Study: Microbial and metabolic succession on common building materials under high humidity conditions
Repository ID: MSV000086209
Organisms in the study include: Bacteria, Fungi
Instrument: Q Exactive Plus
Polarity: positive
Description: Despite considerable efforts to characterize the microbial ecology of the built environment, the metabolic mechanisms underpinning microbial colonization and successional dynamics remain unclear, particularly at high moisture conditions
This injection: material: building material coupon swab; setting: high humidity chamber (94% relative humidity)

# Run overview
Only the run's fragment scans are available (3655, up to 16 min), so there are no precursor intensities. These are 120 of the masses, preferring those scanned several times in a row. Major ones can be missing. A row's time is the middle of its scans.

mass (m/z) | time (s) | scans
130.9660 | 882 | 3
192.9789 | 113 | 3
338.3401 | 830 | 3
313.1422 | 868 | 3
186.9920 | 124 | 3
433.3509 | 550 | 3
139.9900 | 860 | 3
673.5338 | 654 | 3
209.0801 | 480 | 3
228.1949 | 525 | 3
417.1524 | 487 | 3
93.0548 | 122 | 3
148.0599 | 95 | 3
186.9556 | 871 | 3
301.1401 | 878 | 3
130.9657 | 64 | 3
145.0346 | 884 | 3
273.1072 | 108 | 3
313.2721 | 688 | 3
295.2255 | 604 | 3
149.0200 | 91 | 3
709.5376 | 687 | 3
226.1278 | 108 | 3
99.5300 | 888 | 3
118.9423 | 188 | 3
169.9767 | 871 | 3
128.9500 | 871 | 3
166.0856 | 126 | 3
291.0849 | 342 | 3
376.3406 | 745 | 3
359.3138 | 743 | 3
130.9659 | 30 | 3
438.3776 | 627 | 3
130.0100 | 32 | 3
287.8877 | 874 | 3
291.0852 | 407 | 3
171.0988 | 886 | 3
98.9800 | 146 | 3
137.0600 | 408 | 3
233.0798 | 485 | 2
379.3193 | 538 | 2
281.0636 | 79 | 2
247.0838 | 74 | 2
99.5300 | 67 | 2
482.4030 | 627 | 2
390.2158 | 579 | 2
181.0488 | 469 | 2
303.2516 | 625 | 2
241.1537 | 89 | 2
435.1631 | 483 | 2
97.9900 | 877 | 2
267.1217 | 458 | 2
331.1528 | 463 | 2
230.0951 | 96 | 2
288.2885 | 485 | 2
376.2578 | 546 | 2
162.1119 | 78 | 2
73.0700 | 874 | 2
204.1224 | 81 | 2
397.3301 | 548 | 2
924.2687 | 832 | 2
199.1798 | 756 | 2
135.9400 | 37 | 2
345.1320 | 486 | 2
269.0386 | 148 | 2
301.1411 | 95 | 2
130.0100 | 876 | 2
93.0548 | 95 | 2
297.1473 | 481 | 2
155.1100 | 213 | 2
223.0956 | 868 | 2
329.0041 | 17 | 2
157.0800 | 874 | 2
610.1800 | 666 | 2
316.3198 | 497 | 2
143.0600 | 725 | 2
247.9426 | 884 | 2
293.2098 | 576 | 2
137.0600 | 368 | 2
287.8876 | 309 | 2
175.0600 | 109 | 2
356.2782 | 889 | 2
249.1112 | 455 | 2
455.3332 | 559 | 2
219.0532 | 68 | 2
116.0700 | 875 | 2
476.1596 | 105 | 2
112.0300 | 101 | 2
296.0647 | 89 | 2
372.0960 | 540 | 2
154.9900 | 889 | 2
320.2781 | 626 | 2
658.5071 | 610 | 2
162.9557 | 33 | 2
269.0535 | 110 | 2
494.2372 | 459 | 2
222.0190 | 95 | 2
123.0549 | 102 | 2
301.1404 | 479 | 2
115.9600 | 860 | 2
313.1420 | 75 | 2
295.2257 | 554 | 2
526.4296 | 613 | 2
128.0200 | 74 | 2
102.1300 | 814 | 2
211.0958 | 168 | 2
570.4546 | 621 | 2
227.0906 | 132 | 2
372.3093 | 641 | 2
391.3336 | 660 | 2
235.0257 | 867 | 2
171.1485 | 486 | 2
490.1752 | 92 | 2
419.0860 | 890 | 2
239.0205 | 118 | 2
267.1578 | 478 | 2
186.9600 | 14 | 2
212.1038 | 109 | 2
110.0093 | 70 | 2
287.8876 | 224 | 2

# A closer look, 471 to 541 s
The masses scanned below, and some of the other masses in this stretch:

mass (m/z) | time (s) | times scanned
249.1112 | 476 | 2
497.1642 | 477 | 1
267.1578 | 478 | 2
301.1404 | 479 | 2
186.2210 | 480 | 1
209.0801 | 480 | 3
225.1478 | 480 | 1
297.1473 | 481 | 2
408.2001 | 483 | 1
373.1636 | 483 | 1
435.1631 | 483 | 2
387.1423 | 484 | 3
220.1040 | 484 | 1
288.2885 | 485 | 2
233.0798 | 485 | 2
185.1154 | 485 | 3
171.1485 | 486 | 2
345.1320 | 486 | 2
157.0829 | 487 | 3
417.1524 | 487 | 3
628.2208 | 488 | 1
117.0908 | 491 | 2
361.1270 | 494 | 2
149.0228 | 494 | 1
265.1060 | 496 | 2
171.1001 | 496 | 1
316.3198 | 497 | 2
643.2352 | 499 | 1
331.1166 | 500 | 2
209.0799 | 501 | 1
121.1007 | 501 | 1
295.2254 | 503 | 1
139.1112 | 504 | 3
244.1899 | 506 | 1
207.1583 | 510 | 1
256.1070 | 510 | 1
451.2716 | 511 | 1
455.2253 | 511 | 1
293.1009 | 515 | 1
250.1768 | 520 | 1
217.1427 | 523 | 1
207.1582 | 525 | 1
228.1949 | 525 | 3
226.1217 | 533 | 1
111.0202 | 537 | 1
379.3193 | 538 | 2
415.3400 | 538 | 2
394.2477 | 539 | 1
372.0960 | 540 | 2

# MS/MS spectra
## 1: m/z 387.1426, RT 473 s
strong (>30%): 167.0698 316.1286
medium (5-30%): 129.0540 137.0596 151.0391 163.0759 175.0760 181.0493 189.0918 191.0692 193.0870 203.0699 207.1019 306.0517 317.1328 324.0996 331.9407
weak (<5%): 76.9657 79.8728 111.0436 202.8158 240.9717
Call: Ion formula C21H23O7+; adduct and structure open.
Peak assignments: 111.0436 C6H7O2+ | 129.0540 C6H9O3+ | 137.0596 C8H9O2+ | 151.0391 C8H7O3+ | 163.0759 C10H11O2+ | 167.0698 C9H11O3+ | 175.0760 C11H11O2+ | 181.0493 C9H9O4+ | 189.0918 C12H13O2+ | 191.0692 C11H11O3+ | 203.0699 C12H11O3+ | 207.1019 C12H15O3+ | 316.1286 C18H20O5+•

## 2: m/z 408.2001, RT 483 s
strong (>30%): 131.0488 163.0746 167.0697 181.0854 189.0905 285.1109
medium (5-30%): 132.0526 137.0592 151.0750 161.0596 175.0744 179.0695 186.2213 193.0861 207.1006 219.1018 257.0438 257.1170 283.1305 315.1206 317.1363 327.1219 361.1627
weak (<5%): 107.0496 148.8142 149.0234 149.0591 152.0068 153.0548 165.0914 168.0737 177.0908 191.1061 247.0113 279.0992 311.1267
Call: Likely formula C21H26O7 ([M+NH4]+, ion C21H30NO7+).
Peak assignments: 107.0496 C7H7O+ | 131.0488 C9H7O+ | 137.0592 C8H9O2+ | 149.0234 C8H5O3+ | 151.0750 C9H11O2+ | 153.0548 C8H9O3+ | 161.0596 C10H9O2+ | 163.0746 C10H11O2+ | 167.0697 C9H11O3+ | 175.0744 C11H11O2+ | 177.0908 C11H13O2+ | 179.0695 C10H11O3+ | 181.0854 C10H13O3+ | 189.0905 C12H13O2+ | 191.1061 C12H15O2+ | 193.0861 C11H13O3+ | 207.1006 C12H15O3+ | 219.1018 C13H15O3+ | 257.1170 C16H17O3+ | 311.1267 C19H19O4+ | 315.1206 C18H19O5+ | 317.1363 C18H21O5+ (C3H9NO2 lost) | 327.1219 C19H19O5+ | 361.1627 C20H25O6+ (CH5NO lost)

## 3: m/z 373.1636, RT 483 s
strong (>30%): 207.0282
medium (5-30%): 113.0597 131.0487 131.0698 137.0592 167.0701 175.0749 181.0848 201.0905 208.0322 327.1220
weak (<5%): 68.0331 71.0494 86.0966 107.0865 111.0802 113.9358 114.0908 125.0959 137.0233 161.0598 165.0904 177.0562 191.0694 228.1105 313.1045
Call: Ion formula C21H25O6+; adduct and structure open.
Peak assignments: 71.0494 C4H7O+ | 111.0802 C7H11O+ | 113.0597 C6H9O2+ | 131.0487 C9H7O+ | 131.0698 C6H11O3+ | 137.0592 C8H9O2+ | 161.0598 C10H9O2+ | 167.0701 C9H11O3+ | 175.0749 C11H11O2+ | 181.0848 C10H13O3+ | 201.0905 C13H13O2+ | 207.0282 C10H7O5+ | 327.1220 C19H19O5+ (C2H6O lost)

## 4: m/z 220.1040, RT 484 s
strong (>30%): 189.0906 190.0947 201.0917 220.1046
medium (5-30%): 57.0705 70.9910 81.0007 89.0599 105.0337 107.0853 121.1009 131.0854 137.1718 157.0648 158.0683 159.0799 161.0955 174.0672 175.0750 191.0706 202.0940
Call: Likely formula C13H14O3 ([M+H]+, ion C13H15O3+). What was isolated is the M+1 isotope of that ion.

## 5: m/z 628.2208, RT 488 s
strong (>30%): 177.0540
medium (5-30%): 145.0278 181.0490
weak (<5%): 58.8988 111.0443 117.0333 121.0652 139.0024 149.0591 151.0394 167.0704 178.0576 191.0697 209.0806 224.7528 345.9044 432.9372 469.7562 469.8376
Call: Likely formula C28H34O15 ([M+NH4]+, ion C28H38NO15+).
Peak assignments: 145.0278 C9H5O2+ | 177.0540 C10H9O3+ | 181.0490 C9H9O4+ | 191.0697 C11H11O3+

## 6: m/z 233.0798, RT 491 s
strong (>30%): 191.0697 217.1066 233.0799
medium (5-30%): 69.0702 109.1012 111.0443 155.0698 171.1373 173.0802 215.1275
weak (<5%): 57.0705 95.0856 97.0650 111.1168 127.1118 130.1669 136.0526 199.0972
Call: Likely formula C13H12O4 ([M+H]+, ion C13H13O4+).

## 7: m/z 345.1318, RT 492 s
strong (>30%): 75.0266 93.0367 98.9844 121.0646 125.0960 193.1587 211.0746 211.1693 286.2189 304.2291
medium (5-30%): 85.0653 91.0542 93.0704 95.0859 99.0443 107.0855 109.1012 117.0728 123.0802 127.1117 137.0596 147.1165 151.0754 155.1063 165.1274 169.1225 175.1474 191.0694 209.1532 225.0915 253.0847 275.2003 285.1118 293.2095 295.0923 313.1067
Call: Tentative composition C19H21O6+. Some main peaks are unassigned, so the spectrum may be mixed.

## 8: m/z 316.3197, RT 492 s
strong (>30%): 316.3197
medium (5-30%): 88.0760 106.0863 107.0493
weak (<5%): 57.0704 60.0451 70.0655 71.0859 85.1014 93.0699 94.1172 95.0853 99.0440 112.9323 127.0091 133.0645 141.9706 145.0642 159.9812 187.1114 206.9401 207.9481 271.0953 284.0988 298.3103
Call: Ion formula C19H42NO2+; adduct and structure open. Class: Fatty Acyls.
Peak assignments: 57.0704 C4H9+ | 71.0859 C5H11+ | 316.3197 precursor

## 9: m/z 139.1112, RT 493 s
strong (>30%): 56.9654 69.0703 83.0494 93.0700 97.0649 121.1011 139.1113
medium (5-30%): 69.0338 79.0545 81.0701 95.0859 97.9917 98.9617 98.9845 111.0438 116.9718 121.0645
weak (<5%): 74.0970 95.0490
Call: Ion formula C9H15O+; adduct and structure open.
Peak assignments: 69.0338 C4H5O+ (C5H10 lost) | 69.0703 C5H9+ (C4H6O lost) | 79.0545 C6H7+ (C3H8O lost) | 81.0701 C6H9+ (C3H6O lost) | 83.0494 C5H7O+ (C4H8 lost) | 93.0700 C7H9+ (C2H6O lost) | 95.0490 C6H7O+ (C3H8 lost) | 95.0859 C7H11+ (C2H4O lost) | 97.0649 C6H9O+ (C3H6 lost) | 121.1011 C9H13+ (H2O lost) | 139.1113 precursor

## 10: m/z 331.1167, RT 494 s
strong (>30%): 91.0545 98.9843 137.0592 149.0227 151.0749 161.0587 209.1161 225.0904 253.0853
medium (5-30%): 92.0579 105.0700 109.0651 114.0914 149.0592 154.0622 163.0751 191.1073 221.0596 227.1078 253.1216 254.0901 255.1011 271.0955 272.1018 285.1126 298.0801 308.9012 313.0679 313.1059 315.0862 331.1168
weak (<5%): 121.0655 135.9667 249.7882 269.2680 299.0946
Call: Likely formula C18H18O6 ([M+H]+, ion C18H19O6+).
Peak assignments: 91.0545 C7H7+ | 105.0700 C8H9+ | 109.0651 C7H9O+ | 121.0655 C8H9O+ | 137.0592 C8H9O2+ | 149.0227 C8H5O3+ | 149.0592 C9H9O2+ | 151.0749 C9H11O2+ | 161.0587 C10H9O2+ | 163.0751 C10H11O2+ | 191.1073 C12H15O2+ | 221.0596 C15H9O2+ | 225.0904 C15H13O2+ | 253.0853 C16H13O3+ (C2H6O3 lost) | 253.1216 C17H17O2+ (CH2O4 lost) | 255.1011 C16H15O3+ (C2H4O3 lost) | 271.0955 C16H15O4+ (C2H4O2 lost) | 285.1126 C17H17O4+ (CH2O2 lost) | 313.1059 C18H17O5+ (H2O lost) | 315.0862 C17H15O6+ (CH4 lost) | 331.1168 precursor
Possible structures for C18H18O6 [M+H]+ (probability): 3,4-bis(4-hydroxy-3-methoxyphenyl)oxolan-2-one, COc1cc(C2COC(=O)C2c2ccc(O)c(OC)c2)ccc1O 11% | other 89%

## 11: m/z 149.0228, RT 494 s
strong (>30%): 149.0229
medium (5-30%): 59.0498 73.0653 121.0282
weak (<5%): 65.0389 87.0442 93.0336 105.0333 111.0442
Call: Ion formula C8H5O3+; adduct and structure open.

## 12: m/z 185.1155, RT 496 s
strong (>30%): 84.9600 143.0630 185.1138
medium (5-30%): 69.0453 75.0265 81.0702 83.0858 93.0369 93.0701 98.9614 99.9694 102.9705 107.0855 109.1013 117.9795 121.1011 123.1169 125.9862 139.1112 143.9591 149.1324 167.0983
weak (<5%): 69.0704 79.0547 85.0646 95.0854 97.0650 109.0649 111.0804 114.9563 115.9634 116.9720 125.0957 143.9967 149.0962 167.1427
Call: Ion formula C10H17O3+; adduct and structure open. A better scan would help confirm this. Some main peaks are unassigned, so the spectrum may be mixed.

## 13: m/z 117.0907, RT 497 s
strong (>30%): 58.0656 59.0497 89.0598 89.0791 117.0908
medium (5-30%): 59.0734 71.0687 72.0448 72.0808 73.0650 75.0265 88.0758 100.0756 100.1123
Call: Tentative composition C6H13O2+.
Peak assignments: 59.0497 C3H7O+ (C3H6O lost) | 73.0650 C4H9O+ (C2H4O lost) | 89.0598 C4H9O2+ (C2H4 lost) | 117.0908 precursor

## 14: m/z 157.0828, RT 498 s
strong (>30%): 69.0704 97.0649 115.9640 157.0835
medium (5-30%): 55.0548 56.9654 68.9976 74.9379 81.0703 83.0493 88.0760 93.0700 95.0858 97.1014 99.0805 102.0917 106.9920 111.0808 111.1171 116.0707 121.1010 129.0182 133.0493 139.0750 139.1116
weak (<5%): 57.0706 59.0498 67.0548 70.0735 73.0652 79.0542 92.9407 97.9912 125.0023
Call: Tentative composition C6H14NaO3+. Another ion of the same compound would help confirm this. Some main peaks are unassigned, so the spectrum may be mixed.

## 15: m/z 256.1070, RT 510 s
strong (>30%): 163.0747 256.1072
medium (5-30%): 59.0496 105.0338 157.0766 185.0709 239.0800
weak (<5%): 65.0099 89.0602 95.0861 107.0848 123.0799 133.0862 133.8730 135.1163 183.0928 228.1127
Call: Ion formula C14H14N3O2+; adduct and structure open.
Peak assignments: 59.0496 C3H7O+ | 105.0338 C7H5O+ | 107.0848 C8H11+ | 123.0799 C8H11O+ | 157.0766 C10H9N2+ (C4H5NO2 lost) | 163.0747 C10H11O2+ (C4H3N3 lost) | 185.0709 C11H9N2O+ (C3H5NO lost) | 228.1127 C13H14N3O+ (CO lost) | 239.0800 C14H11N2O2+ (NH3 lost) | 256.1072 precursor

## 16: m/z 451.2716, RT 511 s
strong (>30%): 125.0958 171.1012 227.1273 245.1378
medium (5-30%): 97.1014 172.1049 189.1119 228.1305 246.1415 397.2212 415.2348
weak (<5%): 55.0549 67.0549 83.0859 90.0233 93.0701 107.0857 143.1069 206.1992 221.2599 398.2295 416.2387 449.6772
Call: Tentative composition C21H40NO9+.

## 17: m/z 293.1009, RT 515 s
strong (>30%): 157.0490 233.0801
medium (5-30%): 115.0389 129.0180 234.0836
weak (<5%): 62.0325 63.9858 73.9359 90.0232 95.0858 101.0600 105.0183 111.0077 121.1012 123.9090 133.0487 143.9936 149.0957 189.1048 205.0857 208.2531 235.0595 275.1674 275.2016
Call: Likely formula C15H16O6 ([M+H]+, ion C15H17O6+).
Peak assignments: 115.0389 C5H7O3+ | 129.0180 C5H5O4+ | 157.0490 C7H9O4+ | 233.0801 C13H13O4+ (C2H4O2 lost)

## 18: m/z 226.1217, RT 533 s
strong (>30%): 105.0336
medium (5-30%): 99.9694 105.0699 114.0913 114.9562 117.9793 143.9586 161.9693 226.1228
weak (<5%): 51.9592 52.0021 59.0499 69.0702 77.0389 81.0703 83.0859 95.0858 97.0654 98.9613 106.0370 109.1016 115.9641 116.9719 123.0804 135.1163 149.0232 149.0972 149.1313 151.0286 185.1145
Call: Ion formula C15H16NO+; adduct and structure open. Class: Benzene and substituted derivatives.
Peak assignments: 105.0336 C7H5O+ | 105.0699 C8H9+ | 226.1228 precursor

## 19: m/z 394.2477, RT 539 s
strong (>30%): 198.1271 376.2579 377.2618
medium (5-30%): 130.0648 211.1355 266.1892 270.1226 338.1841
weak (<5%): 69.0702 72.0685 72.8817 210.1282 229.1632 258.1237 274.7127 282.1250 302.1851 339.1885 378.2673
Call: Likely formula C24H31N3O2 ([M+H]+, ion C24H32N3O2+). Some main peaks are unassigned, so the spectrum may be mixed.

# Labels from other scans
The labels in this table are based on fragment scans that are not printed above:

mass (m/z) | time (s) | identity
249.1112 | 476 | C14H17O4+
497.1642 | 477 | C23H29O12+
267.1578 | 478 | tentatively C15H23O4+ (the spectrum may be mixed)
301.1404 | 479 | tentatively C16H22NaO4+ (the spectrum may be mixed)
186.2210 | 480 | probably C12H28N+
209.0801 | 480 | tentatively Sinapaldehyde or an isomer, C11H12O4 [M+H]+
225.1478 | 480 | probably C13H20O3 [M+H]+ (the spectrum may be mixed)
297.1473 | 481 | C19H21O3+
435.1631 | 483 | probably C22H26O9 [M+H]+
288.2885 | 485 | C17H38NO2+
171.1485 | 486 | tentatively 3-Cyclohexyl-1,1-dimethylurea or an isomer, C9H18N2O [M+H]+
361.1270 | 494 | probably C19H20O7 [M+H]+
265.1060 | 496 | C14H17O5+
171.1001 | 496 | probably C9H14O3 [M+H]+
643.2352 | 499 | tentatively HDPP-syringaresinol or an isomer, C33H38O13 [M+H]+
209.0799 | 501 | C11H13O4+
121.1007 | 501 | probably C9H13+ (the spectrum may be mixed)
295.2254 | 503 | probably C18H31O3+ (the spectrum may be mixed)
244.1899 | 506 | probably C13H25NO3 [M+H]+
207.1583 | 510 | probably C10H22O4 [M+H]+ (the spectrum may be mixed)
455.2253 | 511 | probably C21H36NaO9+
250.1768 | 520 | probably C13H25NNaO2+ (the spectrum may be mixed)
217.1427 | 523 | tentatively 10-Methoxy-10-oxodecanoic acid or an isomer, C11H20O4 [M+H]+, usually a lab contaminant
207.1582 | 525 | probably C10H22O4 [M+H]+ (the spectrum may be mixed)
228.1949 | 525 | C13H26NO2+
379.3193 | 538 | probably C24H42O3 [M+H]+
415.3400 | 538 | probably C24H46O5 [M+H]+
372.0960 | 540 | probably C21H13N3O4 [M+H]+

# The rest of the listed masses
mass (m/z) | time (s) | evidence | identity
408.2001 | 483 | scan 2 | probably C21H26O7 [M+NH4]+
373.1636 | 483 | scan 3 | C21H25O6+
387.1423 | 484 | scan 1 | C21H23O7+
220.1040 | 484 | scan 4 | perhaps an isotope peak of C13H15O3+
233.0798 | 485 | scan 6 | probably C13H12O4 [M+H]+
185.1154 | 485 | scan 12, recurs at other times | probably C10H17O3+ (the spectrum may be mixed) (perhaps background, or a peak's tail)
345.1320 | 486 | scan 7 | tentatively C19H21O6+ (the spectrum may be mixed)
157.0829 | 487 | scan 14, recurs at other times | tentatively C6H14NaO3+ (the spectrum may be mixed) (perhaps background, or a peak's tail)
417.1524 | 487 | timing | probably [M+H-H2O]+ of the molecule that gives 435.1631 (C22H26O9)
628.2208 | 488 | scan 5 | probably C28H34O15 [M+NH4]+
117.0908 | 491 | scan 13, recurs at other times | tentatively C6H13O2+ (perhaps background, or a peak's tail)
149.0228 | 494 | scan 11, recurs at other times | probably C8H5O3+ (perhaps background, or a peak's tail)
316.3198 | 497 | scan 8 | C19H42NO2+
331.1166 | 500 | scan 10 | probably C18H18O6 [M+H]+
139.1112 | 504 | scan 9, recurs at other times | C9H15O+ (perhaps background, or a peak's tail)
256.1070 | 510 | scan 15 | C14H14N3O2+
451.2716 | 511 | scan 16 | perhaps an isotope peak of C21H40NO9+
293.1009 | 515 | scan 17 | probably C15H16O6 [M+H]+
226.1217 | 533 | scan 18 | C15H16NO+
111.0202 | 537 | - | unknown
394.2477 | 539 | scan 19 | probably C24H31N3O2 [M+H]+ (the spectrum may be mixed)

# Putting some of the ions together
- At 483 s, 2 masses probably come from one molecule, C22H26O9: 435.1631 [M+H]+ and 417.1524 [M+H-H2O]+.